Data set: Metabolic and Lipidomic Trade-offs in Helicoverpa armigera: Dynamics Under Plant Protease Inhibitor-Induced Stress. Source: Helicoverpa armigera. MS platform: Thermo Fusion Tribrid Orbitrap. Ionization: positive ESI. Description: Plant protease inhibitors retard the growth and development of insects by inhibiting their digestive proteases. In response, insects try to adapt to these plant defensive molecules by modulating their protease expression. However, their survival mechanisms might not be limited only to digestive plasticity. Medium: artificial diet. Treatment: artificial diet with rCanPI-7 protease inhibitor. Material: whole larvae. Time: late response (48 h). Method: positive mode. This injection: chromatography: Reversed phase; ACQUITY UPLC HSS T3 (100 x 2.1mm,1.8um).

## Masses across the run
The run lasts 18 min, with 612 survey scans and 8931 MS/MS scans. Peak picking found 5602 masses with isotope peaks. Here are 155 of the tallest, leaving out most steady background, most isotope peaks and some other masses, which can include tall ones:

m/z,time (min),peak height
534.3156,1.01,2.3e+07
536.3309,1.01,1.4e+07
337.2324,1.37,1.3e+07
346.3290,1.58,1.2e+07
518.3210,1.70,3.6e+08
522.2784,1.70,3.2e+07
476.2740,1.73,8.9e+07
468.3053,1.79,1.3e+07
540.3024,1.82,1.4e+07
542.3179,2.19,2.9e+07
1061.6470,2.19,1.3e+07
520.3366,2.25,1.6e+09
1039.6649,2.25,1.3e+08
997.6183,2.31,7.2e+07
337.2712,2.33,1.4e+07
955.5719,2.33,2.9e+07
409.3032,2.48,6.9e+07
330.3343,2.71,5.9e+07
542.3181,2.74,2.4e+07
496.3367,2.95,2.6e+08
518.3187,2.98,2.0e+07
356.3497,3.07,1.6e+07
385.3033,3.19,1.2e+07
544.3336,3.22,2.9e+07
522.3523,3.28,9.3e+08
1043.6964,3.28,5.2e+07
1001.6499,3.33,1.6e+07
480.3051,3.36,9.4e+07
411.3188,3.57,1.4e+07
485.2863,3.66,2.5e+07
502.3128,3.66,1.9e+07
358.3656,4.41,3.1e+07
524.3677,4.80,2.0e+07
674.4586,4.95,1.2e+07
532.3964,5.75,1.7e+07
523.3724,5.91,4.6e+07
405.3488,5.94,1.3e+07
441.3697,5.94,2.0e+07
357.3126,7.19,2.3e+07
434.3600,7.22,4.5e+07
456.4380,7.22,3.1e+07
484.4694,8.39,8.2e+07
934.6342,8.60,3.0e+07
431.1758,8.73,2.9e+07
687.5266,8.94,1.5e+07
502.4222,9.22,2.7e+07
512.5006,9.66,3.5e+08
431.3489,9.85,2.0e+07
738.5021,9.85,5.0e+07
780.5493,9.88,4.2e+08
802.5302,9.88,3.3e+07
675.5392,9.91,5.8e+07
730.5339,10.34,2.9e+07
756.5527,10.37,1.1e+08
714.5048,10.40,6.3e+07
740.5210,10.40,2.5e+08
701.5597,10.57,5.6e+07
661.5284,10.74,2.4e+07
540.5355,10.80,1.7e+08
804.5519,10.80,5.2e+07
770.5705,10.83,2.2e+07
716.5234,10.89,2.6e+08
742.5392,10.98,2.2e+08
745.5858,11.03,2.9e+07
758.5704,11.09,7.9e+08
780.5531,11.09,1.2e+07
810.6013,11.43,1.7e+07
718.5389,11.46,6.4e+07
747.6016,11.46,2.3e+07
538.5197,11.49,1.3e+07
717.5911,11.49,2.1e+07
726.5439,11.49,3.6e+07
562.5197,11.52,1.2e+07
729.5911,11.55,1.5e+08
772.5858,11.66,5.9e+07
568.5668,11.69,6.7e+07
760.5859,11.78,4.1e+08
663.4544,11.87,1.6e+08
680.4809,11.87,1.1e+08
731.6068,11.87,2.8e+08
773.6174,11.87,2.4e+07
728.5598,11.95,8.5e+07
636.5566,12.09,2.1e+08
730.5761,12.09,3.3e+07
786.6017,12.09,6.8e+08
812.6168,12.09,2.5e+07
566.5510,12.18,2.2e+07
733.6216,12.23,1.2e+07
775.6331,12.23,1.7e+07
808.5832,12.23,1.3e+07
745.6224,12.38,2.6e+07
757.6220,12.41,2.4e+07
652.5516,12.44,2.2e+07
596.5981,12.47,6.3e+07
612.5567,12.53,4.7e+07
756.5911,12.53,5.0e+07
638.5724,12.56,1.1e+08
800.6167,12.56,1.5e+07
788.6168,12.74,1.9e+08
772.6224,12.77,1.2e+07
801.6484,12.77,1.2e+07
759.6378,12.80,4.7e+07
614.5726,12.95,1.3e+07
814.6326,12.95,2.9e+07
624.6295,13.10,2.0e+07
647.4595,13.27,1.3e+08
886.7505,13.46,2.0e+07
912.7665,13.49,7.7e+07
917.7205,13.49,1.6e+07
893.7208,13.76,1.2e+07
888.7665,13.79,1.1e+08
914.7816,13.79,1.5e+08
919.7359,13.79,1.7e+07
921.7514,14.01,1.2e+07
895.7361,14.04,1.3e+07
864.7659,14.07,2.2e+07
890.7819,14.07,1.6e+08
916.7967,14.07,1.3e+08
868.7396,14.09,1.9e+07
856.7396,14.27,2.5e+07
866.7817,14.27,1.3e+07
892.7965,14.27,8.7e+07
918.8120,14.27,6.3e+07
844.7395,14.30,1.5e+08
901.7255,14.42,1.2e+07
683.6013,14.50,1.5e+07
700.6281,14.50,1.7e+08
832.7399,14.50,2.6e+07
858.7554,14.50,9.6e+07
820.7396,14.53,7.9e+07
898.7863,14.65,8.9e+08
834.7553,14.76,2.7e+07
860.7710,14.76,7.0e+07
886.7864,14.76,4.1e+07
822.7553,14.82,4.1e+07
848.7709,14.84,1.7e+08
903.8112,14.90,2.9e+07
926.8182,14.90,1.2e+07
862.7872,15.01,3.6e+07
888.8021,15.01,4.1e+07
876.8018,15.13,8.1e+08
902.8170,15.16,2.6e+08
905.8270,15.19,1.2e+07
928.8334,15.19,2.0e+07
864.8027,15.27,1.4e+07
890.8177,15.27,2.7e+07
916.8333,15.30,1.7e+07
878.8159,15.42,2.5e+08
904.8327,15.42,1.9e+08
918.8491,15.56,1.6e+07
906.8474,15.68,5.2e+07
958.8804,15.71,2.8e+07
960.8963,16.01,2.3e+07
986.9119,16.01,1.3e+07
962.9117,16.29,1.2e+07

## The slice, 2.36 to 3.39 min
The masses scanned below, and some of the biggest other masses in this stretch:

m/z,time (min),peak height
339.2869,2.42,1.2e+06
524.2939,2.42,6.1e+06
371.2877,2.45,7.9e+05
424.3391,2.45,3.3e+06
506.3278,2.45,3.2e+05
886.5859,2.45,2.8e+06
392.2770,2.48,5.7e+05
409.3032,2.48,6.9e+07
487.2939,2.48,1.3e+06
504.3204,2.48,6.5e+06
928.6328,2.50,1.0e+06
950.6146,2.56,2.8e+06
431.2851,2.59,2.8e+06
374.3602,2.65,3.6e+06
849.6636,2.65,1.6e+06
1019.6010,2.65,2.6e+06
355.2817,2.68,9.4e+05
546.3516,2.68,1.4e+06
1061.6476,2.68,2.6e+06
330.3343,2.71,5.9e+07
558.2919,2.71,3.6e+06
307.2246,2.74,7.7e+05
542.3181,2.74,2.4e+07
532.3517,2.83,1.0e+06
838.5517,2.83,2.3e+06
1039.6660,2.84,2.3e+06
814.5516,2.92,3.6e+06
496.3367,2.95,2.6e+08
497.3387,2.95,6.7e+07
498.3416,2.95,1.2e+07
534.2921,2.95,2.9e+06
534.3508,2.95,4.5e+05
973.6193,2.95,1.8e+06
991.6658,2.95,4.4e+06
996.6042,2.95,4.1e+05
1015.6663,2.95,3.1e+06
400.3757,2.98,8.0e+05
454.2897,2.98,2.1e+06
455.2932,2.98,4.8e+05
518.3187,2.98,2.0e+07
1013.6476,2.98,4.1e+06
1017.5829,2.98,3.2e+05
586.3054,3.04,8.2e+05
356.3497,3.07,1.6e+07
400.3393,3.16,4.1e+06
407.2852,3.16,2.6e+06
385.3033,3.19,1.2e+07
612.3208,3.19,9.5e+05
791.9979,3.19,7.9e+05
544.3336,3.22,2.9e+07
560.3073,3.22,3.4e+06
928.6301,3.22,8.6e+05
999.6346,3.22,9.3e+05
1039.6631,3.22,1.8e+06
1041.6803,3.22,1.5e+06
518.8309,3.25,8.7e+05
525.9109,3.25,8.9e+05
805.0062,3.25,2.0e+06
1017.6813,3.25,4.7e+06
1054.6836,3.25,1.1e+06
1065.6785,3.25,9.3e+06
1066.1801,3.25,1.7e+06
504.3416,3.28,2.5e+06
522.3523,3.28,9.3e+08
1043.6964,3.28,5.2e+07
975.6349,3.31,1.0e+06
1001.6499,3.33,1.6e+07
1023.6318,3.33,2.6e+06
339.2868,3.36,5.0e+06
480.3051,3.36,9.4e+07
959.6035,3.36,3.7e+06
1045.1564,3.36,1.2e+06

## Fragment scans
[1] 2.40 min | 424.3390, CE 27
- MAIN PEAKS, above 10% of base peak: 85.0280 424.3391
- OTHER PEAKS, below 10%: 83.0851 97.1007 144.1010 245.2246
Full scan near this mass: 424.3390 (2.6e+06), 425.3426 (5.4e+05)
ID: Composition C25H46NO4+; not identified further. Confidence 1.00.
Peaks:
424.3391 precursor
144.1010 C7H14NO2+
97.1007 C7H13+
85.0280 C4H5O2+
83.0851 C6H11+

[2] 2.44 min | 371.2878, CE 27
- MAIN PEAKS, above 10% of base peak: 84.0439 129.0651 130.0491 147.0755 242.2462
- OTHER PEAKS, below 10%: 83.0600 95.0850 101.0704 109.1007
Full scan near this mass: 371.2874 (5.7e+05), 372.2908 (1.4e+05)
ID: Ion C20H39N2O4+, likely [M+H]+ of C20H38N2O4; structure open. Confidence 0.99. Likely class: Carboxylic acids and derivatives.
Peaks:
242.2462 C15H32NO+
147.0755 C5H11N2O3+
130.0491 C5H8NO3+
129.0651 C5H9N2O2+
101.0704 C4H9N2O+
84.0439 C4H6NO+
83.0600 C4H7N2+
Ranked candidates for C20H38N2O4 [M+H]+:
5-amino-5-oxo-2-(pentadecanoylamino)pentanoic acid, CCCCCCCCCCCCCCC(=O)NC(CCC(N)=O)C(=O)O (in silico) (9%)
not listed (91%)

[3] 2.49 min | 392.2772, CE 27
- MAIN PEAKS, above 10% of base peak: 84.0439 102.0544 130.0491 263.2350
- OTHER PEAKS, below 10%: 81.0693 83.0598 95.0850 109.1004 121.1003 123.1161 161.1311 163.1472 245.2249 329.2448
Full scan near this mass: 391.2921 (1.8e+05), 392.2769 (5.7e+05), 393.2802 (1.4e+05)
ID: Composition C23H38NO4+; not identified further. Confidence 0.96. Likely class: Carboxylic acids and derivatives.
Peaks:
263.2350 C18H31O+
245.2249 C18H29+
130.0491 C5H8NO3+
109.1004 C8H13+
102.0544 C4H8NO2+
95.0850 C7H11+
84.0439 C4H6NO+
81.0693 C6H9+

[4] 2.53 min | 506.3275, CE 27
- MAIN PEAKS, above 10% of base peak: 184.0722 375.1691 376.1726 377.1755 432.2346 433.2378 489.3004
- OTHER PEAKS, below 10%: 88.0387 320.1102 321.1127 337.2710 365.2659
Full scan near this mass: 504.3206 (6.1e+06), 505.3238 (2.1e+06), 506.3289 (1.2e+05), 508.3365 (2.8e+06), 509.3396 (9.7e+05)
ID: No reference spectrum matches. Candidate ion formulas, none certain: C25H48NO9+, score 0.25. Precursor loses NH3 to 489.3004.

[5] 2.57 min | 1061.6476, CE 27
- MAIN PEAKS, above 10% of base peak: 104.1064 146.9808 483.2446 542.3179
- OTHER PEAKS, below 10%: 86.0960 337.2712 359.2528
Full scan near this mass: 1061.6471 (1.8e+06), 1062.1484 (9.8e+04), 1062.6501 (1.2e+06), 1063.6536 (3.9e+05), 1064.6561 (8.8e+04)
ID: Composition C52H100N2NaO14P2+; not identified further. Confidence 0.91. Likely class: Glycerophospholipids.
Peaks:
104.1064 C5H14NO+
86.0960 C5H12N+

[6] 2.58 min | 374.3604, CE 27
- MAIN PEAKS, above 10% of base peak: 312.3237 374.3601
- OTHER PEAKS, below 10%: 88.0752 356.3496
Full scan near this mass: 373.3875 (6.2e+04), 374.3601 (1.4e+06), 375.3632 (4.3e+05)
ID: Ion C22H48NO3+, likely [M+H]+ of C22H47NO3; structure open. Confidence 0.96.
Peaks:
374.3601 precursor
356.3496 C22H46NO2+ (loss of H2O)
312.3237 C20H42NO+ (loss of C2H6O2)
88.0752 C4H10NO+
Ranked candidates for C22H47NO3 [M+H]+:
2-[hexadecyl-[2-(2-hydroxyethoxy)ethyl]amino]ethanol, CCCCCCCCCCCCCCCCN(CCO)CCOCCO (41%)
not listed (59%)

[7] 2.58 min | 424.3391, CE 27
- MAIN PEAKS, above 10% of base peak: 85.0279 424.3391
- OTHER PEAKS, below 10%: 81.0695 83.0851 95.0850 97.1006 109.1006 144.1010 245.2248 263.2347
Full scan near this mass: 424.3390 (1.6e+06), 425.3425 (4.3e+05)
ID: Composition C25H46NO4+; not identified further. Confidence 1.00. Likely class: Fatty Acyls.
Peaks:
424.3391 precursor
144.1010 C7H14NO2+
97.1006 C7H13+
85.0279 C4H5O2+
83.0851 C6H11+

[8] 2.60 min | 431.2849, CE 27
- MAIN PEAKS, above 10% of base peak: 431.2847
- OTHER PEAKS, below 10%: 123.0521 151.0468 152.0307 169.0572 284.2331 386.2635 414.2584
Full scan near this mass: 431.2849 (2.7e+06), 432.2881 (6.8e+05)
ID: Ion C23H40N2NaO4+, likely [M+Na]+ of C23H40N2O4; structure open. Confidence 0.99.
Peaks:
431.2847 precursor
414.2584 C23H37NNaO4+ (loss of NH3)
386.2635 C22H37NNaO3+ (loss of CH3NO)
169.0572 C5H10N2NaO3+
152.0307 C5H7NNaO3+
151.0468 C5H8N2NaO2+
123.0521 C4H8N2NaO+

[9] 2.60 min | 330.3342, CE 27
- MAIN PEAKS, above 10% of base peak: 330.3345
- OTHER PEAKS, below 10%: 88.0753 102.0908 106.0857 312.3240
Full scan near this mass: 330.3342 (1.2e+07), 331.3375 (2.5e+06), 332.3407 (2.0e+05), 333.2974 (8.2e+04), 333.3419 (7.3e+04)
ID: Composition C20H44NO2+; not identified further. Confidence 1.00.
Peaks:
330.3345 precursor
312.3240 C20H42NO+ (loss of H2O)

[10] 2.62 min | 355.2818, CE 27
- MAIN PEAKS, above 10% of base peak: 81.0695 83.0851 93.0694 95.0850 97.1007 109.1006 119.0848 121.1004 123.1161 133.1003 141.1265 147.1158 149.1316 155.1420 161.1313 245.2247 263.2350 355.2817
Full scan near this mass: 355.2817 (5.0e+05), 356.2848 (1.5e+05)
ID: Composition C21H39O4+; not identified further. Confidence 1.00.
Peaks:
355.2817 precursor
263.2350 C18H31O+ (loss of C3H8O3)
245.2247 C18H29+
161.1313 C12H17+
155.1420 C10H19O+
149.1316 C11H17+
147.1158 C11H15+
141.1265 C9H17O+
133.1003 C10H13+
123.1161 C9H15+
121.1004 C9H13+
119.0848 C9H11+
109.1006 C8H13+
97.1007 C7H13+
95.0850 C7H11+
93.0694 C7H9+
83.0851 C6H11+
81.0695 C6H9+

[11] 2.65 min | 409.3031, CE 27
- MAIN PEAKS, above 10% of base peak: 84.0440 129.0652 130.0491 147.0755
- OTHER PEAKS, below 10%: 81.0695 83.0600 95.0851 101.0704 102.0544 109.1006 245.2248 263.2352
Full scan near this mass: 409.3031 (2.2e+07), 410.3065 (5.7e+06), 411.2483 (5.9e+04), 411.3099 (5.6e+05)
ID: Ion C23H41N2O4+, likely [M+H]+ of C23H40N2O4; structure open. Confidence 0.92. Likely class: Carboxylic acids and derivatives.
Peaks:
263.2352 C18H31O+
147.0755 C5H11N2O3+
130.0491 C5H8NO3+
129.0652 C5H9N2O2+
102.0544 C4H8NO2+
101.0704 C4H9N2O+
95.0851 C7H11+
84.0440 C4H6NO+
83.0600 C4H7N2+
81.0695 C6H9+

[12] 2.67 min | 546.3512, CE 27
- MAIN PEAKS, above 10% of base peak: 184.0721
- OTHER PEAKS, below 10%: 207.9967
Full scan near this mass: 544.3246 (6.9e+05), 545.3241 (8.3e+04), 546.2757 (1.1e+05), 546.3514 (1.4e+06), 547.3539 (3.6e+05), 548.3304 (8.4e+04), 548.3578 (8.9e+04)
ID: Composition C28H53NO7P+; not identified further. Confidence 0.99. Likely class: Glycerophospholipids.
Peaks:
184.0721 C5H15NO4P+

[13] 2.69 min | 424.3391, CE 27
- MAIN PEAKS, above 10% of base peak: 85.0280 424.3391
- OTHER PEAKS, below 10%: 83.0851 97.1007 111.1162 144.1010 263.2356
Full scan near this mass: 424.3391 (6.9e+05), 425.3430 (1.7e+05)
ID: Composition C25H46NO4+; not identified further. Confidence 1.00. Likely class: Fatty Acyls.
Peaks:
424.3391 precursor
144.1010 C7H14NO2+
97.1007 C7H13+
85.0280 C4H5O2+
83.0851 C6H11+

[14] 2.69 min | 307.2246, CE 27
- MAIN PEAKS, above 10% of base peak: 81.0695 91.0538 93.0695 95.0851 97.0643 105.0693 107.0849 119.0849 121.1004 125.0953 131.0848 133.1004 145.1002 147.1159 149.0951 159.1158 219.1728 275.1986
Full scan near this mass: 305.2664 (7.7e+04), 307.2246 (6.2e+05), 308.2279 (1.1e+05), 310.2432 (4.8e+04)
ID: Composition C19H31O3+; not identified further. Confidence 1.00.
Peaks:
275.1986 C18H27O2+ (loss of CH4O)
219.1728 C15H23O+ (loss of C4H8O2)
159.1158 C12H15+
149.0951 C10H13O+
147.1159 C11H15+
145.1002 C11H13+
133.1004 C10H13+
131.0848 C10H11+
125.0953 C8H13O+
121.1004 C9H13+
119.0849 C9H11+
107.0849 C8H11+
105.0693 C8H9+
97.0643 C6H9O+
95.0851 C7H11+
93.0695 C7H9+
91.0538 C7H7+
81.0695 C6H9+

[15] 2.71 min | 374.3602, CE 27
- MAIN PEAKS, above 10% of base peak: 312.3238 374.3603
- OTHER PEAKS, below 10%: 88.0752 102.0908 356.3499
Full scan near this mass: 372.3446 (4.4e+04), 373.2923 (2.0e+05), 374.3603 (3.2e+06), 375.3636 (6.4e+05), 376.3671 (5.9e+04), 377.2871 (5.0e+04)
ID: Ion C22H48NO3+, likely [M+H]+ of C22H47NO3; structure open. Confidence 0.96.
Peaks:
374.3603 precursor
356.3499 C22H46NO2+ (loss of H2O)
312.3238 C20H42NO+ (loss of C2H6O2)
Ranked candidates for C22H47NO3 [M+H]+:
2-[hexadecyl-[2-(2-hydroxyethoxy)ethyl]amino]ethanol, CCCCCCCCCCCCCCCCN(CCO)CCOCCO (41%)
not listed (59%)

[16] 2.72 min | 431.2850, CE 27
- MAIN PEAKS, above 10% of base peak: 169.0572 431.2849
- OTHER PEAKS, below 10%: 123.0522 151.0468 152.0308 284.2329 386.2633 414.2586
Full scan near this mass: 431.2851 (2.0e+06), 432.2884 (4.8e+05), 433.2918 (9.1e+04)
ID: Ion C23H40N2NaO4+, likely [M+Na]+ of C23H40N2O4; structure open. Confidence 0.99. Likely class: Carboxylic acids and derivatives.
Peaks:
431.2849 precursor
414.2586 C23H37NNaO4+ (loss of NH3)
386.2633 C22H37NNaO3+ (loss of CH3NO)
169.0572 C5H10N2NaO3+
152.0308 C5H7NNaO3+
151.0468 C5H8N2NaO2+
123.0522 C4H8N2NaO+

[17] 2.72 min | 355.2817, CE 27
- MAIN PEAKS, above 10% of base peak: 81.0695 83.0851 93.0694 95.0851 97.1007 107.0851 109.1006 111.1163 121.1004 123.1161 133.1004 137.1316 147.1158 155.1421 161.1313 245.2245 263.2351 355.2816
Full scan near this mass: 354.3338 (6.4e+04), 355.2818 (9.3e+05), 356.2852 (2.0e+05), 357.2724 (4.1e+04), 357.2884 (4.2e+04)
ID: Composition C21H39O4+; not identified further. Confidence 1.00.
Peaks:
355.2816 precursor
263.2351 C18H31O+ (loss of C3H8O3)
245.2245 C18H29+
161.1313 C12H17+
155.1421 C10H19O+
147.1158 C11H15+
137.1316 C10H17+
133.1004 C10H13+
123.1161 C9H15+
121.1004 C9H13+
111.1163 C8H15+
109.1006 C8H13+
107.0851 C8H11+
97.1007 C7H13+
95.0851 C7H11+
93.0694 C7H9+
83.0851 C6H11+
81.0695 C6H9+

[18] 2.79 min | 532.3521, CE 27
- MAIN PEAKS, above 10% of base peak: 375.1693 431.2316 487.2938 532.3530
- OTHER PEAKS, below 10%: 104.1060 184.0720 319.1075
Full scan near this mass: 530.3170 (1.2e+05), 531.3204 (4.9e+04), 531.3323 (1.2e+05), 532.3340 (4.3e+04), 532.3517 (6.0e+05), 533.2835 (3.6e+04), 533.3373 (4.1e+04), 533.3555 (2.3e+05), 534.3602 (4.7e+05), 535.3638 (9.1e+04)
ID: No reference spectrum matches. Candidate ion formulas, none certain: C31H51NO4P+, score 0.68. The first would be C31H50NO4P as [M+H]+. Assuming C31H51NO4P+: assigned ions: 487.2938 C29H44O4P+, 431.2316 C25H36O4P+, 375.1693 C21H28O4P+, 319.1075 C17H20O4P+, 184.0720 C5H15NO4P+. Precursor loses C2H7N to 487.2938.

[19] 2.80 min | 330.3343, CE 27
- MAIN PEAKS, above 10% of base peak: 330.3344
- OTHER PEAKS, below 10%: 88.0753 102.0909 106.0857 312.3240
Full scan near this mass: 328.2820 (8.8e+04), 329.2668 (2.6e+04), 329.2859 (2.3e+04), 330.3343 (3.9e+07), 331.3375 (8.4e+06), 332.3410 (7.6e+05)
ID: Composition C20H44NO2+; not identified further. Confidence 1.00. Likely class: Fatty Acyls.
Peaks:
330.3344 precursor
312.3240 C20H42NO+ (loss of H2O)

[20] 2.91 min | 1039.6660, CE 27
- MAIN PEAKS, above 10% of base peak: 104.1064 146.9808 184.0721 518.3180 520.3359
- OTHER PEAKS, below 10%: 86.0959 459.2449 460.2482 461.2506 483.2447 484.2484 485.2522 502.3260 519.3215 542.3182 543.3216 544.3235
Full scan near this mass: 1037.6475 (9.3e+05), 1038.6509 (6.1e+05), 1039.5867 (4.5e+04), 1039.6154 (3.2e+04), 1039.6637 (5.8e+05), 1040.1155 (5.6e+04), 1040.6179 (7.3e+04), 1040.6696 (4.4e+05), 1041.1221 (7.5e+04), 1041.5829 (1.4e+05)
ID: Ion formula probably C52H101N2O14P2+. This scan alone may not settle the call. Confidence 0.82.
Peaks:
184.0721 C5H15NO4P+
104.1064 C5H14NO+
86.0959 C5H12N+

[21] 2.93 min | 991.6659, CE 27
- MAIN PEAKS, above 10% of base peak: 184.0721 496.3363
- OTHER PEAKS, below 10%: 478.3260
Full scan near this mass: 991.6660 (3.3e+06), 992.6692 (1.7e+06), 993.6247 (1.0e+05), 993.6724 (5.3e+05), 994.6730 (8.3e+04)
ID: Composition C48H101N2O14P2+; not identified further. Confidence 0.99. Likely class: Glycerophospholipids.
Peaks:
184.0721 C5H15NO4P+

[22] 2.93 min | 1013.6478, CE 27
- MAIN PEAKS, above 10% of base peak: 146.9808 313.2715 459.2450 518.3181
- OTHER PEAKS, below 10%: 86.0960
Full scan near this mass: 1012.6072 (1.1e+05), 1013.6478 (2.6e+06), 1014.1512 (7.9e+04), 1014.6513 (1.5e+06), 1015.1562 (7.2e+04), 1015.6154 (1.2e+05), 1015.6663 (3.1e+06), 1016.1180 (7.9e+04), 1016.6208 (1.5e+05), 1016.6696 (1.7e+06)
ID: Composition C48H100N2NaO14P2+; not identified further. Confidence 0.99. Likely class: Glycerophospholipids.
Peaks:
86.0960 C5H12N+

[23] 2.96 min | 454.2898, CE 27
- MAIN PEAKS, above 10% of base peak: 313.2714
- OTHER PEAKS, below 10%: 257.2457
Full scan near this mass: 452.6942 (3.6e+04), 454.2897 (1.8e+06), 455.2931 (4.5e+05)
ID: Composition C21H45NO7P+; not identified further. Confidence 1.00. Likely class: Glycerophospholipids.
Peaks:
313.2714 C19H37O3+

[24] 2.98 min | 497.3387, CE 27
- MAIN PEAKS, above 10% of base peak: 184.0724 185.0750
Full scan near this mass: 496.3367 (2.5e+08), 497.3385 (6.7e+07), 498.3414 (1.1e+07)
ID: Ion formula probably C24H51NO7P+. The selected precursor is its M+1 isotope peak. Confidence 0.79.

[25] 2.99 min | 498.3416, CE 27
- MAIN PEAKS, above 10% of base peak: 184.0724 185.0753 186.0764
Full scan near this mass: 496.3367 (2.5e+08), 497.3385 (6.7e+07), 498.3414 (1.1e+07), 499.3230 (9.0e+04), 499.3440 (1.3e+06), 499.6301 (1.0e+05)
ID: Ion formula probably C24H51NO7P+. The selected precursor is its M+2 isotope peak. Confidence 0.78.

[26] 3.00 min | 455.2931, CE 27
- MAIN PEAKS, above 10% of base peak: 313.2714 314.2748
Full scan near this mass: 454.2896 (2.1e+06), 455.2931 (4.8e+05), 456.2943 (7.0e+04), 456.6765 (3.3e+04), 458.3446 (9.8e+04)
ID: Ion formula probably C21H45NO7P+. The selected precursor is its M+1 isotope peak.

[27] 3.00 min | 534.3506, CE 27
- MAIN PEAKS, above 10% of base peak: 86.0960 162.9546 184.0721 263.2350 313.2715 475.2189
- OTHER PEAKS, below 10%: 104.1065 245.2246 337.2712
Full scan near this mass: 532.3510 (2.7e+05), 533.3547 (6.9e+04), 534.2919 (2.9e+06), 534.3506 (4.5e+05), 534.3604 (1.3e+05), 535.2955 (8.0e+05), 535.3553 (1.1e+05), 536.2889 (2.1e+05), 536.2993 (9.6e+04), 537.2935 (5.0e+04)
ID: Tentatively the lipid LPC 19:2 (C27H52NO7P, [M+H]+). The spectrum may be mixed.

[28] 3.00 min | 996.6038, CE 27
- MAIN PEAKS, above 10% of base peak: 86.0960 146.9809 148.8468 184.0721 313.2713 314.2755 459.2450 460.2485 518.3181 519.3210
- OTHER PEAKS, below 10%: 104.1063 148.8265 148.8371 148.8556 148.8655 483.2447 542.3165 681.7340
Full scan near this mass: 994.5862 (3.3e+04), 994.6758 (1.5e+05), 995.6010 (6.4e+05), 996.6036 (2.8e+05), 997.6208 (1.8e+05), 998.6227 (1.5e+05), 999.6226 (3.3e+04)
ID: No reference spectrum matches. Formula: undetermined. Fragments with one fitting formula: 104.1063 C5H14NO+, 86.0960 C5H12N+.

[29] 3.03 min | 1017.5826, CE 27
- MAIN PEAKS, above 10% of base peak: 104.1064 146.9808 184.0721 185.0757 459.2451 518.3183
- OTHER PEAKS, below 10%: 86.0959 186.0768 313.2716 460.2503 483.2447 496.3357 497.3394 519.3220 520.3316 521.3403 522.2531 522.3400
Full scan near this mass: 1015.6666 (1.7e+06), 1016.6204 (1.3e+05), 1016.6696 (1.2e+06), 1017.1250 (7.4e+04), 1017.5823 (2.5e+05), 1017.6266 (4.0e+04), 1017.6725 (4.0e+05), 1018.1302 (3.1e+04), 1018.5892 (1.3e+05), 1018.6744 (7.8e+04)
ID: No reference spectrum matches. Formula: undetermined. Fragments with one fitting formula: 104.1064 C5H14NO+, 86.0959 C5H12N+. The spectrum may be mixed.

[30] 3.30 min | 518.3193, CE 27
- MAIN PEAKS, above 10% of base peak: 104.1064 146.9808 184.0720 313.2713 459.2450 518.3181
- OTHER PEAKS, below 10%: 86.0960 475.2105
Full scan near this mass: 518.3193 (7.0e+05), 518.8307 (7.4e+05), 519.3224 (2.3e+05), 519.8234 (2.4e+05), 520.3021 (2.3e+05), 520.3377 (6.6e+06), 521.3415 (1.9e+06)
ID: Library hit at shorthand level: LPC 16:0 | C24H50NO7P | [M+Na]+. The spectrum gives chain length, not branching or attachment site. Belongs to lysophosphatidylcholine.
Peaks:
518.3181 precursor
459.2450 C21H41NaO7P+ (loss of C3H9N)
313.2713 C19H37O3+
146.9808 C2H5NaO4P+
104.1064 C5H14NO+
86.0960 C5H12N+

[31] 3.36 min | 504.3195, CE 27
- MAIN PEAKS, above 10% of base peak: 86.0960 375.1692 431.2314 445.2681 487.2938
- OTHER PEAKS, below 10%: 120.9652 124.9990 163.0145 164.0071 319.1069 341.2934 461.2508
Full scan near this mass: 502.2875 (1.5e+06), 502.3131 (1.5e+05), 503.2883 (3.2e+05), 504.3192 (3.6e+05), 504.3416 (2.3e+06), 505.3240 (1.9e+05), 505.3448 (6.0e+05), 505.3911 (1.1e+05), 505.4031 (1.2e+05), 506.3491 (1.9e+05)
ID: Ion formula probably C29H47NO4P+. This scan alone may not settle the call. Confidence 0.72. The spectrum may be mixed.
Peaks:
487.2938 C29H44O4P+ (loss of NH3)
431.2314 C25H36O4P+ (loss of C4H11N)
375.1692 C21H28O4P+
319.1069 C17H20O4P+
163.0145 C5H8O4P+
124.9990 C2H6O4P+

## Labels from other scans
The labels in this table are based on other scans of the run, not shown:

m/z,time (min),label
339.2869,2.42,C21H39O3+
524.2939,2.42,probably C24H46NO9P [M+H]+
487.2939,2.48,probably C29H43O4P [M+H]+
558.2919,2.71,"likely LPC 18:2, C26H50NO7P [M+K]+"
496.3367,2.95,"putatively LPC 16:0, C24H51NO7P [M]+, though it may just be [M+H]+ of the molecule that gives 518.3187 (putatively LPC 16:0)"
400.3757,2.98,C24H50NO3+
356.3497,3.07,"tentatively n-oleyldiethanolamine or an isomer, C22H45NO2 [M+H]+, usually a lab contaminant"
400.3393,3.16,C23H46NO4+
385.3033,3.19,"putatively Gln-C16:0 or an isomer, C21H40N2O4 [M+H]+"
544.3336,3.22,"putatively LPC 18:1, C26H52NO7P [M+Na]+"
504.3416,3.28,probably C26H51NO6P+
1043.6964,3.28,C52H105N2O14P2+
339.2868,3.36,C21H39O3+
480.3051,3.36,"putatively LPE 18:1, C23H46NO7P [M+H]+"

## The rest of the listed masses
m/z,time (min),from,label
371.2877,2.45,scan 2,probably C20H38N2O4 [M+H]+
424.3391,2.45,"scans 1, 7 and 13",C25H46NO4+
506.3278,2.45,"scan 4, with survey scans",probably an isotope peak of 504.3204
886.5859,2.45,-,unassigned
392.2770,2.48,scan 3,C23H38NO4+
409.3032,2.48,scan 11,probably C23H40N2O4 [M+H]+
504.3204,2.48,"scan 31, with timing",probably [M+NH4]+ of the molecule that gives 487.2939 (C29H43O4P)
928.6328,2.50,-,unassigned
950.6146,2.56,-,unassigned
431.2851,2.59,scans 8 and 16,probably C23H40N2O4 [M+Na]+
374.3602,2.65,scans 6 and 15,probably C22H47NO3 [M+H]+
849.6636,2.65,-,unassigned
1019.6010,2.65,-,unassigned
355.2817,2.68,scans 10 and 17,C21H39O4+
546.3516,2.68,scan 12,C28H53NO7P+
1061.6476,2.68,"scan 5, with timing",probably [2M+Na]+ of the molecule that gives 558.2919 (likely LPC 18:2)
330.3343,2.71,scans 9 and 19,C20H44NO2+
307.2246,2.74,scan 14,C19H31O3+
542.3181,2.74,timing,probably [M+Na]+ of the molecule that gives 558.2919 (likely LPC 18:2)
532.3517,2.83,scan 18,unassigned
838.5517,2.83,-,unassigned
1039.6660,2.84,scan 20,tentatively C52H101N2O14P2+
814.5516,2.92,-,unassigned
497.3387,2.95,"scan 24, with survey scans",probably an isotope peak of 496.3367
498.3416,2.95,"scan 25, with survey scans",probably an isotope peak of 496.3367
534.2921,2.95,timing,probably [M+K]+ of the molecule that gives 518.3187 (putatively LPC 16:0)
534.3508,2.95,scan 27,"tentatively LPC 19:2, C27H52NO7P [M+H]+ (the spectrum may be mixed)"
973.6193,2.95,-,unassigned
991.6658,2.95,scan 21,C48H101N2O14P2+
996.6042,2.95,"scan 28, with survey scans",probably an isotope peak of 995.6009
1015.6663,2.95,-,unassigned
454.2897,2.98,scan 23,C21H45NO7P+
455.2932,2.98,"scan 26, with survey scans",probably an isotope peak of 454.2897
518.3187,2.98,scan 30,"putatively LPC 16:0, C24H50NO7P [M+Na]+"
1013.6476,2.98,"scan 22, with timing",probably [2M+Na]+ of the molecule that gives 518.3187 (putatively LPC 16:0)
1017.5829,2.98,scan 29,unassigned
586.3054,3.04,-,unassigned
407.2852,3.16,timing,probably [M+Na]+ of the molecule that gives 385.3033 (putatively Gln-C16:0 or an isomer)
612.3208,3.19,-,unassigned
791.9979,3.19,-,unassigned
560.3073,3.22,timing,probably [M+K]+ of the molecule that gives 544.3336 (putatively LPC 18:1)
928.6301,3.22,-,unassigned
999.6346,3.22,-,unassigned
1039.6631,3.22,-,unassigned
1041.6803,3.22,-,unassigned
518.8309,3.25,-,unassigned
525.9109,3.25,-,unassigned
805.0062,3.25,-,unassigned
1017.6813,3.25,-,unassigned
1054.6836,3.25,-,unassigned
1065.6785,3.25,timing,probably [2M+Na]+ of the molecule that gives 544.3336 (putatively LPC 18:1)
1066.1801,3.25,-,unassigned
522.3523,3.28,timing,probably [M+H]+ of the molecule that gives 544.3336 (putatively LPC 18:1)
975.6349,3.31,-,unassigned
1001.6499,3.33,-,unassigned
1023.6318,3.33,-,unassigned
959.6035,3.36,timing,probably [2M+H]+ of the molecule that gives 480.3051 (putatively LPE 18:1)
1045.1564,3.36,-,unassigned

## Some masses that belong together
- At 2.48 min, 2 masses probably come from one molecule, C29H43O4P: 487.2939 [M+H]+ and 504.3204 [M+NH4]+.
- At 2.71 min, 3 masses probably come from one molecule, likely LPC 18:2 (C26H50NO7P): 558.2919 [M+K]+, 542.3181 [M+Na]+ and 1061.6476 [2M+Na]+.
- At 2.98 min, 3 masses probably come from one molecule, putatively LPC 16:0 (C24H50NO7P): 518.3187 [M+Na]+, 534.2921 [M+K]+ and 1013.6476 [2M+Na]+.
- At 3.19 min, 2 masses probably come from one molecule, putatively Gln-C16:0 or an isomer (C21H40N2O4): 385.3033 [M+H]+ and 407.2852 [M+Na]+.
- At 3.22 min, 4 masses probably come from one molecule, putatively LPC 18:1 (C26H52NO7P): 544.3336 [M+Na]+, 522.3523 [M+H]+, 560.3073 [M+K]+ and 1065.6785 [2M+Na]+.
- At 3.36 min, 2 masses probably come from one molecule, putatively LPE 18:1 (C23H46NO7P): 480.3051 [M+H]+ and 959.6035 [2M+H]+.